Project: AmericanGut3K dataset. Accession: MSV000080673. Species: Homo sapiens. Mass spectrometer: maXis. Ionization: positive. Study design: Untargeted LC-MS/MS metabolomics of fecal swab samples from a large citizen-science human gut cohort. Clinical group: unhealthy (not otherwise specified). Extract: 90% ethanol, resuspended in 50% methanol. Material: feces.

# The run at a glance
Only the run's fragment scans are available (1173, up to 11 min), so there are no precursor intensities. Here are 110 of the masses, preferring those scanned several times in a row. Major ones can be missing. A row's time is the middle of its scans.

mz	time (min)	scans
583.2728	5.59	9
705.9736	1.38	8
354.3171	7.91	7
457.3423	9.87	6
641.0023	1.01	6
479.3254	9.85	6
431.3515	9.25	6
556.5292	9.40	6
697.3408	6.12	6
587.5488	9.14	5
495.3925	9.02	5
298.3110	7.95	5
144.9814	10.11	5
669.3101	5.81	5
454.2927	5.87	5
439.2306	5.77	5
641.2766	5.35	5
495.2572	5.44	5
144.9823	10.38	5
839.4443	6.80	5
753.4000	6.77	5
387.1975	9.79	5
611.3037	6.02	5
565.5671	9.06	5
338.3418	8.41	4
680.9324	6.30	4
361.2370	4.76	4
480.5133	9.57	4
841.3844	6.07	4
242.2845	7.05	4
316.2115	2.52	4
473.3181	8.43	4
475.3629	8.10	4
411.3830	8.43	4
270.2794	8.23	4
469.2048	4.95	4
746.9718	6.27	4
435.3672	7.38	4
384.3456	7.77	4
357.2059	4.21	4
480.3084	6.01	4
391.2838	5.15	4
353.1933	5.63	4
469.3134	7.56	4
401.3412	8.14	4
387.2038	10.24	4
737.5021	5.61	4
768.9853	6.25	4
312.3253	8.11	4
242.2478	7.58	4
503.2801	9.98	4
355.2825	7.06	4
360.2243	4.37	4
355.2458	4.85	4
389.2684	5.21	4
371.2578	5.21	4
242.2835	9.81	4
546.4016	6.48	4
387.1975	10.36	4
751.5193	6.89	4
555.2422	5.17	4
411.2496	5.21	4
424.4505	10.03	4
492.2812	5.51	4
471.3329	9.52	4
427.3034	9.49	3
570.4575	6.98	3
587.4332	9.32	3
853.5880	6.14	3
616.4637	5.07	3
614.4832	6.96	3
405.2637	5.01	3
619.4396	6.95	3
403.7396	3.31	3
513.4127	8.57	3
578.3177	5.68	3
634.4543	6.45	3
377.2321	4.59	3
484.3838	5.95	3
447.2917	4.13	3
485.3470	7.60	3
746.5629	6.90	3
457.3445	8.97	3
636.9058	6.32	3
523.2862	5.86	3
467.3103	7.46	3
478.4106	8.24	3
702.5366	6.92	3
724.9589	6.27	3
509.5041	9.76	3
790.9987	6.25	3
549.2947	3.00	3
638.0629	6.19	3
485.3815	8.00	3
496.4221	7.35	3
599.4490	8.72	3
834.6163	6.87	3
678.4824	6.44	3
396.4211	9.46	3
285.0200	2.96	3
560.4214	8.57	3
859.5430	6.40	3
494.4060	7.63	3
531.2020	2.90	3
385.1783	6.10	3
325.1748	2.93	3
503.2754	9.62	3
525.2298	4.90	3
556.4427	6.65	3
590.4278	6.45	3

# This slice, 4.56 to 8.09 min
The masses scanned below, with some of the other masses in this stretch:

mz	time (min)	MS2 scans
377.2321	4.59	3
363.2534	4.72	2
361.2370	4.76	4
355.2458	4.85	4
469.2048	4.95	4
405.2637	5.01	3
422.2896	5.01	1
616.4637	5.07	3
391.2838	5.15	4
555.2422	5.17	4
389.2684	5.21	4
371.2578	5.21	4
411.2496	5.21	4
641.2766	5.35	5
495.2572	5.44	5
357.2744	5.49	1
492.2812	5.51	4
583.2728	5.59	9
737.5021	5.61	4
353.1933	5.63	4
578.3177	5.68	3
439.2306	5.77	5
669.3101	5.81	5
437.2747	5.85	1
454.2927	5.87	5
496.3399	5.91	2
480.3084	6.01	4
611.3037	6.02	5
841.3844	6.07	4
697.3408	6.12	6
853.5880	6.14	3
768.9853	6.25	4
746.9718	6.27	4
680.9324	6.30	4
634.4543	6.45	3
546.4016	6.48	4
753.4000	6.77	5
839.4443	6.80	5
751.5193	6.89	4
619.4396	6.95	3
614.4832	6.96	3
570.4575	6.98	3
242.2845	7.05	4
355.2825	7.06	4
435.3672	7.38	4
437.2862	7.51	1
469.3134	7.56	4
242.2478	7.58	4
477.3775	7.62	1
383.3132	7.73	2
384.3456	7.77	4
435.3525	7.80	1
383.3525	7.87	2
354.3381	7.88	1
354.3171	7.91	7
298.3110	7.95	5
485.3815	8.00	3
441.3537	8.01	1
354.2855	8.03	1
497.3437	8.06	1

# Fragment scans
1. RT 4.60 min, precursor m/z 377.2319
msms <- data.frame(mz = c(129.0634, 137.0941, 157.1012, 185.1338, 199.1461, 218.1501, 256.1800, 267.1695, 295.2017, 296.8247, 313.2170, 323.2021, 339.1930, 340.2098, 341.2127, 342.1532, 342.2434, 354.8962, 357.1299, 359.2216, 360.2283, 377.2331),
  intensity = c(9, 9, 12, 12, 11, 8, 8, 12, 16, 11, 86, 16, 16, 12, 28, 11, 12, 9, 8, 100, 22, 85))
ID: The ion is C22H33O5+.
Peaks:
  157.1012 C12H13+
  313.2170 C21H29O2+ (loss of CH2O2 + H2O)
  359.2216 C22H31O4+ (loss of H2O)
  360.2283 C22H32O4+•
  377.2331 C22H33O5+ (precursor)

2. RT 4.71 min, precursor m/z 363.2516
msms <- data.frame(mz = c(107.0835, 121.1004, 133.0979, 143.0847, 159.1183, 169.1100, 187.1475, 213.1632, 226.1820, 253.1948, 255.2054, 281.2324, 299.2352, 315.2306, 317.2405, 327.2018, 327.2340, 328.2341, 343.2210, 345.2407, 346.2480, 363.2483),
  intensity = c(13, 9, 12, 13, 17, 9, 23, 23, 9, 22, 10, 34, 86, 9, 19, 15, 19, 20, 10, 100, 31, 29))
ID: The ion is C22H35O4+.
Peaks:
  121.1004 C9H13+
  143.0847 C11H11+
  187.1475 C14H19+ (loss of C8H16O4)
  213.1632 C16H21+ (loss of C6H14O4)
  253.1948 C19H25+
  299.2352 C21H31O+ (loss of CH2O2 + H2O)
  315.2306 C21H31O2+ (loss of CH4O2)
  345.2407 C22H33O3+ (loss of H2O)
  346.2480 C22H34O3+•
  363.2483 C22H35O4+ (precursor)

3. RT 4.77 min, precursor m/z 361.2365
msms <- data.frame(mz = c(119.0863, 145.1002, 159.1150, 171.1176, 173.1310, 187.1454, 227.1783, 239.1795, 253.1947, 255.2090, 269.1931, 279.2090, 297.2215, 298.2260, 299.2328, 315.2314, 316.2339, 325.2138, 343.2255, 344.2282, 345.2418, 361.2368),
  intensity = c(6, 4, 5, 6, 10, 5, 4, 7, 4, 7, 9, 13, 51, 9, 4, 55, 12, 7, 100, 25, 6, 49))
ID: The ion is C22H33O4+.
Peaks:
  119.0863 C9H11+
  145.1002 C11H13+
  171.1176 C13H15+ (loss of C9H18O4)
  173.1310 C13H17+ (loss of C9H16O4)
  227.1783 C17H23+ (loss of C5H10O4)
  239.1795 C18H23+ (loss of C4H10O4)
  253.1947 C19H25+ (loss of C3H8O4)
  255.2090 C19H27+ (loss of C3H6O4)
  279.2090 C21H27+
  297.2215 C21H29O+ (loss of CH2O2 + H2O)
  315.2314 C21H31O2+ (loss of CH2O2)
  325.2138 C22H29O2+ (loss of 2 H2O)
  343.2255 C22H31O3+ (loss of H2O)
  361.2368 C22H33O4+ (precursor)

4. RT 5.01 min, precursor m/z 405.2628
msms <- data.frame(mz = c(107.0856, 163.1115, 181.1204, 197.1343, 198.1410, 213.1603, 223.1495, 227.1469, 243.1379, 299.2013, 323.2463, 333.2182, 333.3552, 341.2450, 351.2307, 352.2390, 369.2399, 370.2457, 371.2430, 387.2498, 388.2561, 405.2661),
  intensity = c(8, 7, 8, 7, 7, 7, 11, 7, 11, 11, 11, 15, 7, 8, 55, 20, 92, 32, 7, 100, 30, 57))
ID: Level 3: C24H36O5 | [M+H]+ | CC(CCC(=O)O)C1CCC2C3C(=O)C(=O)C4CC(O)CCC4(C)C3CCC12C or isomer Ambiguous: 3a-7,12-diketo-cholanic-acid (CC(CCC(=O)O)C1CCC2C3C(=O)CC4CC(O)CCC4(C)C3CC(=O)C12C) fits too.
Peaks:
  351.2307 C24H31O2+ (loss of 3 H2O)
  352.2390 C24H32O2+•
  369.2399 C24H33O3+ (loss of 2 H2O)
  387.2498 C24H35O4+ (loss of H2O)
  405.2661 C24H37O5+ (precursor)

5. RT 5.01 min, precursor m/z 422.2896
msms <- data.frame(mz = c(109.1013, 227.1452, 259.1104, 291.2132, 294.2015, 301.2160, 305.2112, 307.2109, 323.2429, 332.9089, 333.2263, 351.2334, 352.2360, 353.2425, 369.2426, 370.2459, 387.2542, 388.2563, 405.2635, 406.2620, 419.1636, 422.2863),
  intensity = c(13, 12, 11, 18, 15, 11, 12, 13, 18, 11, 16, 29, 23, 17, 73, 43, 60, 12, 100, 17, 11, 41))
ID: Appears at about the same time as scan 4, and the two masses fit one molecule, C24H36O5, as [M+H]+ there and [M+NH4]+ here. So this ion is probably C24H40NO5+.
Peaks:
  109.1013 C8H13+
  301.2160 C20H29O2+ (loss of C4H11NO3)
  305.2112 C19H29O3+ (loss of C5H11NO2)
  323.2429 C19H33NO3+•
  351.2334 C24H31O2+
  369.2426 C24H33O3+ (loss of 2 H2O + NH3)
  387.2542 C24H35O4+ (loss of H2O + NH3)
  405.2635 C24H37O5+ (loss of NH3)
  422.2863 C24H40NO5+ (precursor)

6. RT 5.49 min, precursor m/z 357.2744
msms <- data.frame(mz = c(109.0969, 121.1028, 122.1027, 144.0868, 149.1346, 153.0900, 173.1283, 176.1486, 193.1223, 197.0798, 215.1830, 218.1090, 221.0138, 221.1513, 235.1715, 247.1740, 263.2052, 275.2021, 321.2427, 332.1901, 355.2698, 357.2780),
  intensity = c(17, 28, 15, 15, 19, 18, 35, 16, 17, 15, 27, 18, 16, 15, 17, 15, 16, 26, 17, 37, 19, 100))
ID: No annotation.

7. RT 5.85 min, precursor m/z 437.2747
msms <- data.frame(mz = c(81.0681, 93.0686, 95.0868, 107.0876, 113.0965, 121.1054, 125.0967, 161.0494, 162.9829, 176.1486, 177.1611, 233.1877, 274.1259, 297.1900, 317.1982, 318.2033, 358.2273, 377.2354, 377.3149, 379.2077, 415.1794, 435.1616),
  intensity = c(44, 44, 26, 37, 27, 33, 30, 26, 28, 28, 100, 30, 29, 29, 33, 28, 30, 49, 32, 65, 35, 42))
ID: Fragments with one fitting formula: 125.0967 C8H13O+, 113.0965 C7H13O+.

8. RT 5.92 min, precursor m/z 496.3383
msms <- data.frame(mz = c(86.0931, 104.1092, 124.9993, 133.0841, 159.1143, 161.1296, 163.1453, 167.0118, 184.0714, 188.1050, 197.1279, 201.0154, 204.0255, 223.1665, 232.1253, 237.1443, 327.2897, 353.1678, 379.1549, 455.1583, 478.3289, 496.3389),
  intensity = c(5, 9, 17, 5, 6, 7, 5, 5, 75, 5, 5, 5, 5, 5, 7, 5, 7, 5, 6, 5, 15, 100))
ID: The ion is C24H51NO7P+. Class: Glycerophospholipids.
Peaks:
  124.9993 C2H6O4P+
  201.0154 C4H10O7P+
  204.0255 C3H11NO7P+
  327.2897 C20H39O3+ (loss of C4H12NO4P)
  478.3289 C24H49NO6P+ (loss of H2O)
  496.3389 C24H51NO7P+ (precursor)

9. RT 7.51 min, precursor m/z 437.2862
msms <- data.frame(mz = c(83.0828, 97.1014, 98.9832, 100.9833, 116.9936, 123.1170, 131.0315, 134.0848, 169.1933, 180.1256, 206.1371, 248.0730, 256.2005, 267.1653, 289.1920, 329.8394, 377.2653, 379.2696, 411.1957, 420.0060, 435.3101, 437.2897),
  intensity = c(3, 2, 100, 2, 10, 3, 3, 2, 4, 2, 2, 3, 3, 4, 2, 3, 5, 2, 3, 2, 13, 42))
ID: Ion formula probably C23H42NaO6+. A better scan would help confirm this.
Peaks:
  377.2653 C21H38NaO4+ (loss of C2H4O2)
  437.2897 C23H42NaO6+ (precursor)

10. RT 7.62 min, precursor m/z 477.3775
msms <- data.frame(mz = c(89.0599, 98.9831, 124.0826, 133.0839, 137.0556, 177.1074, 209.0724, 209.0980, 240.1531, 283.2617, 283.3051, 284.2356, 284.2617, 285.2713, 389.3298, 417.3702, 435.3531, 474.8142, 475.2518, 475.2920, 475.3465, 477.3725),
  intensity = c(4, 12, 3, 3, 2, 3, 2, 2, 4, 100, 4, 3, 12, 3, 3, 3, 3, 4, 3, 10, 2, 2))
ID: The ion is C26H53O7+. This ion alone may not settle the call.
Peaks:
  283.2617 C18H35O2+ (loss of C8H18O5)
  477.3725 C26H53O7+ (precursor)

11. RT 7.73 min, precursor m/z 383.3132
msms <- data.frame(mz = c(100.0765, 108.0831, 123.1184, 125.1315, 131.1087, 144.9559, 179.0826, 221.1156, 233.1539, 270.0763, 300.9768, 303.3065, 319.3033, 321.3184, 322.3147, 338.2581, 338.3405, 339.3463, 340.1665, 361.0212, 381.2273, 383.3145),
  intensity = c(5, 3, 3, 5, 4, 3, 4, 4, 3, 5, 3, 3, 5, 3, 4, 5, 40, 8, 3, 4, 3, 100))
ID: Ion formula probably C21H44NaO4+. This ion alone may not settle the call.

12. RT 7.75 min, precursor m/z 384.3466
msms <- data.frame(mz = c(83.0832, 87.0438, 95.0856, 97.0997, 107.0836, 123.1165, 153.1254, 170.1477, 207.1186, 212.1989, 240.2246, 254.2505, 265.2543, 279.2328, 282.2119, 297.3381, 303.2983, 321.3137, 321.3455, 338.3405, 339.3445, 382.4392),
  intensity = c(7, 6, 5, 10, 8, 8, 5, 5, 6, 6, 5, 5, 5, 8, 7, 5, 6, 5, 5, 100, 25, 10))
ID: Likely formula C23H45NO3 ([M+H]+, ion C23H46NO3+).
Peaks:
  87.0438 C4H7O2+
  95.0856 C7H11+
  123.1165 C9H15+
  321.3137 C22H41O+ (loss of CH5NO2)
  338.3405 C22H44NO+ (loss of CH2O2)

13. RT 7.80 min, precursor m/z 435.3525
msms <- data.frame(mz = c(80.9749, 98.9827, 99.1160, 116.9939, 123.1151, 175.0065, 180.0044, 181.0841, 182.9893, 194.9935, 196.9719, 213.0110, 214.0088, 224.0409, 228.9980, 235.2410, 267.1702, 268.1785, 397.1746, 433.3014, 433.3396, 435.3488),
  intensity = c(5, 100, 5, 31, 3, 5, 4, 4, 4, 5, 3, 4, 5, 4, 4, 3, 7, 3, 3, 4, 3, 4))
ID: Ion formula probably C24H48N2NaO3+. A better scan would help confirm this.

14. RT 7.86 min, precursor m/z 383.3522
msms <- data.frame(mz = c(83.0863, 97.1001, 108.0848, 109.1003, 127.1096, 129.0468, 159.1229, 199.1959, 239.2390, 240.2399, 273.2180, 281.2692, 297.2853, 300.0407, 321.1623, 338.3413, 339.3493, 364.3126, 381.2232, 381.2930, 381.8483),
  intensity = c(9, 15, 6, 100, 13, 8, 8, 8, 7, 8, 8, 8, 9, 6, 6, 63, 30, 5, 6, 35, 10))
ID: The ion is C24H47O3+. A better scan would help confirm this.

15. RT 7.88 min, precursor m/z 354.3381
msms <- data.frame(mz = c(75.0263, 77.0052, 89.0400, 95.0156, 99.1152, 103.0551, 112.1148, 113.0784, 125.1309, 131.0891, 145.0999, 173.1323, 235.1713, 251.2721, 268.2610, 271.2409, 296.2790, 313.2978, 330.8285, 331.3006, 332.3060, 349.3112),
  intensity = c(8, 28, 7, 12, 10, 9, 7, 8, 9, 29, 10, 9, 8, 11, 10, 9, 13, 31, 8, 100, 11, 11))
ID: No confident match or formula.

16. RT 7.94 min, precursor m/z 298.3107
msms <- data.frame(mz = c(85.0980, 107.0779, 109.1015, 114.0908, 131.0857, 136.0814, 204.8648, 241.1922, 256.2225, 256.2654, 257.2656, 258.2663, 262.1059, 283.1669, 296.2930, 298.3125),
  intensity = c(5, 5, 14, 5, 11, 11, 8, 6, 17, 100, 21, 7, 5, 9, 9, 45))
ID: The ion is C19H40NO+.

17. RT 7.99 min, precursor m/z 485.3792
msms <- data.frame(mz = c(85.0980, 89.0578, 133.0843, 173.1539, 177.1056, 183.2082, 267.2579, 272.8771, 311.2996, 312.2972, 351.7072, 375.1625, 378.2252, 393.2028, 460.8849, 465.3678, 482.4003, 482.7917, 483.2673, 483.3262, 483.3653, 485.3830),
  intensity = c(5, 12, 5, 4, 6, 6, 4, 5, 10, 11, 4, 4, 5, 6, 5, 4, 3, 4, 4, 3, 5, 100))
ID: Ion formula probably C26H54NaO6+. This ion alone may not settle the call.

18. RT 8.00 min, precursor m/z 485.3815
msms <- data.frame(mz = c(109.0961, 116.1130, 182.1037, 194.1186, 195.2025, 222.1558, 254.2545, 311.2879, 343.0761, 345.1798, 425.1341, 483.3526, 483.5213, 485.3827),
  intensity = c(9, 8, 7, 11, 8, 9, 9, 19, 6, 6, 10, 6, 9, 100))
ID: Ion formula probably C28H53O6+. A better scan would help confirm this.

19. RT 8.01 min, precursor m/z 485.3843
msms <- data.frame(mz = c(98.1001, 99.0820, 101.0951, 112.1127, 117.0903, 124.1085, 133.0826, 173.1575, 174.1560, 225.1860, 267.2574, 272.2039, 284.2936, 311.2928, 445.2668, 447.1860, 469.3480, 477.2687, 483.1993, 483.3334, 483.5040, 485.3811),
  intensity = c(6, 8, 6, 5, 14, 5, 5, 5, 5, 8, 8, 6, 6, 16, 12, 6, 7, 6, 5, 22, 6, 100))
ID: Ion formula probably C28H53O6+. A better scan would help confirm this.

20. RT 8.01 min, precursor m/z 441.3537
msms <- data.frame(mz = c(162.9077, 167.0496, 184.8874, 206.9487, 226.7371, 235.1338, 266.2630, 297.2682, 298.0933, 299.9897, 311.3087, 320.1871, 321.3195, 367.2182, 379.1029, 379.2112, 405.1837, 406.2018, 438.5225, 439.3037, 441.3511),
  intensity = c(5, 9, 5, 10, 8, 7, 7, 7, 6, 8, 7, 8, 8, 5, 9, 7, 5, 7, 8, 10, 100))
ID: Ion formula probably C24H50NaO5+. This ion alone may not settle the call.

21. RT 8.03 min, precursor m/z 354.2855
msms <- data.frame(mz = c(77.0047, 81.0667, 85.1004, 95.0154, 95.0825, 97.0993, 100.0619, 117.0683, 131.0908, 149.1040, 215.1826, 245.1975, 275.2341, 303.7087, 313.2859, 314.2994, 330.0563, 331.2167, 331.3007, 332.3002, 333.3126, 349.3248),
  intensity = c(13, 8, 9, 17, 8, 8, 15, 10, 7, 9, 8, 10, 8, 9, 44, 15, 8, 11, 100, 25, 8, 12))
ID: Ion formula probably C17H40NO6+. The call may need more than this one scan. Some main peaks are unassigned, so the spectrum may be mixed.

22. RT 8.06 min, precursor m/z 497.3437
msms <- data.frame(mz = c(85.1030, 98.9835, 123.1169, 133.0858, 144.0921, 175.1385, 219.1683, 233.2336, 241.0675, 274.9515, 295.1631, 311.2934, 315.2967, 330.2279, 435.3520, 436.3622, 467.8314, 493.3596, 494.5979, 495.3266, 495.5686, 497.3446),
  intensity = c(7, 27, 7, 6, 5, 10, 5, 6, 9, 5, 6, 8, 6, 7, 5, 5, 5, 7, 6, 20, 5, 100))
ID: Ion formula probably C28H49O7+. A better scan would help confirm this.

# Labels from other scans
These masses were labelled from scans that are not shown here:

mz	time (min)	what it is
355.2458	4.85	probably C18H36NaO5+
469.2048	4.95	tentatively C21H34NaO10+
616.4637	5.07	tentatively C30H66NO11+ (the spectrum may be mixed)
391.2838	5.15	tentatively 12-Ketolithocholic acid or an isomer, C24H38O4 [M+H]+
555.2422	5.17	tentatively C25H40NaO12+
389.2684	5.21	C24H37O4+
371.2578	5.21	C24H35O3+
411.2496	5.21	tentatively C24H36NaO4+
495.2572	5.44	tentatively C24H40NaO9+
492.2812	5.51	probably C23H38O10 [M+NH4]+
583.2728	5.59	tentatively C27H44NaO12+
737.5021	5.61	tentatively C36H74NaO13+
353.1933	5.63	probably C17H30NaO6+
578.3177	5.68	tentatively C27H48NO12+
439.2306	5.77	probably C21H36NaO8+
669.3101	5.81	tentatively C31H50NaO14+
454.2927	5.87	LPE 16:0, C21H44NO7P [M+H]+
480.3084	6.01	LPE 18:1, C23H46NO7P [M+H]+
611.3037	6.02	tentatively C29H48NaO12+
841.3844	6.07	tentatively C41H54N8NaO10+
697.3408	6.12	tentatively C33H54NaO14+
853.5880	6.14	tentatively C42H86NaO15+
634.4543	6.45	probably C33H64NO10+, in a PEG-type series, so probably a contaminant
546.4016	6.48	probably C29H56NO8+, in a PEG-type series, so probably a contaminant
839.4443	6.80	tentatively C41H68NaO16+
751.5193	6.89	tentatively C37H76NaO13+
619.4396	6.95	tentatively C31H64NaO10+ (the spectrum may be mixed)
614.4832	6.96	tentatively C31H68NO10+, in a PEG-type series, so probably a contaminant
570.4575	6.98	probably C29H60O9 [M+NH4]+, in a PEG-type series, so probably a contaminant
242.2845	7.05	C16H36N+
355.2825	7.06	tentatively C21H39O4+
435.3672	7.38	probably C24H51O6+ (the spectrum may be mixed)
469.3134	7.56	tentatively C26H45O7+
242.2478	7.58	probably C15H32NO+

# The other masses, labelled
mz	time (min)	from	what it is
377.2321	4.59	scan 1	C22H33O5+
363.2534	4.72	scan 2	C22H35O4+
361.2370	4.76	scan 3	C22H33O4+
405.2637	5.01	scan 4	tentatively CC(CCC(=O)O)C1CCC2C3C(=O)C(=O)C4CC(O)CCC4(C)C3CCC12C or an isomer, C24H36O5 [M+H]+
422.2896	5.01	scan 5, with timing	probably [M+NH4]+ of the molecule that gives 405.2637 (C24H36O5)
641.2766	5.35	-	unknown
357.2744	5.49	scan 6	unknown
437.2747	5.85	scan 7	unknown
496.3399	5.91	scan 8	C24H51NO7P+
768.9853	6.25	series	probably an ethoxylated polymer, in a series 44.026 Da apart in neutral mass
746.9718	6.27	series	probably an ethoxylated polymer, in a series 44.026 Da apart in neutral mass
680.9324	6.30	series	probably an ethoxylated polymer, in a series 44.026 Da apart in neutral mass
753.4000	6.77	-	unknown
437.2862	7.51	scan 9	tentatively C23H42NaO6+
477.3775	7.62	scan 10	probably C26H53O7+
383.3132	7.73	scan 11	tentatively C21H44NaO4+
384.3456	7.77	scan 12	probably C23H45NO3 [M+H]+
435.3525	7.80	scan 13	tentatively C24H48N2NaO3+
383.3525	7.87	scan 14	probably C24H47O3+
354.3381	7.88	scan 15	unknown
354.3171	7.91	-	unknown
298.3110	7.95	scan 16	probably C19H40NO+
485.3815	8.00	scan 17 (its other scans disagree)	tentatively C26H54NaO6+
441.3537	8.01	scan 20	tentatively C24H50NaO5+
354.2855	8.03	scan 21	tentatively C17H40NO6+ (the spectrum may be mixed)
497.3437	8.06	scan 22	tentatively C28H49O7+

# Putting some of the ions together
- At 5.01 min, 2 masses probably come from one molecule, tentatively CC(CCC(=O)O)C1CCC2C3C(=O)C(=O)C4CC(O)CCC4(C)C3CCC12C or an isomer (C24H36O5): 405.2637 [M+H]+ and 422.2896 [M+NH4]+.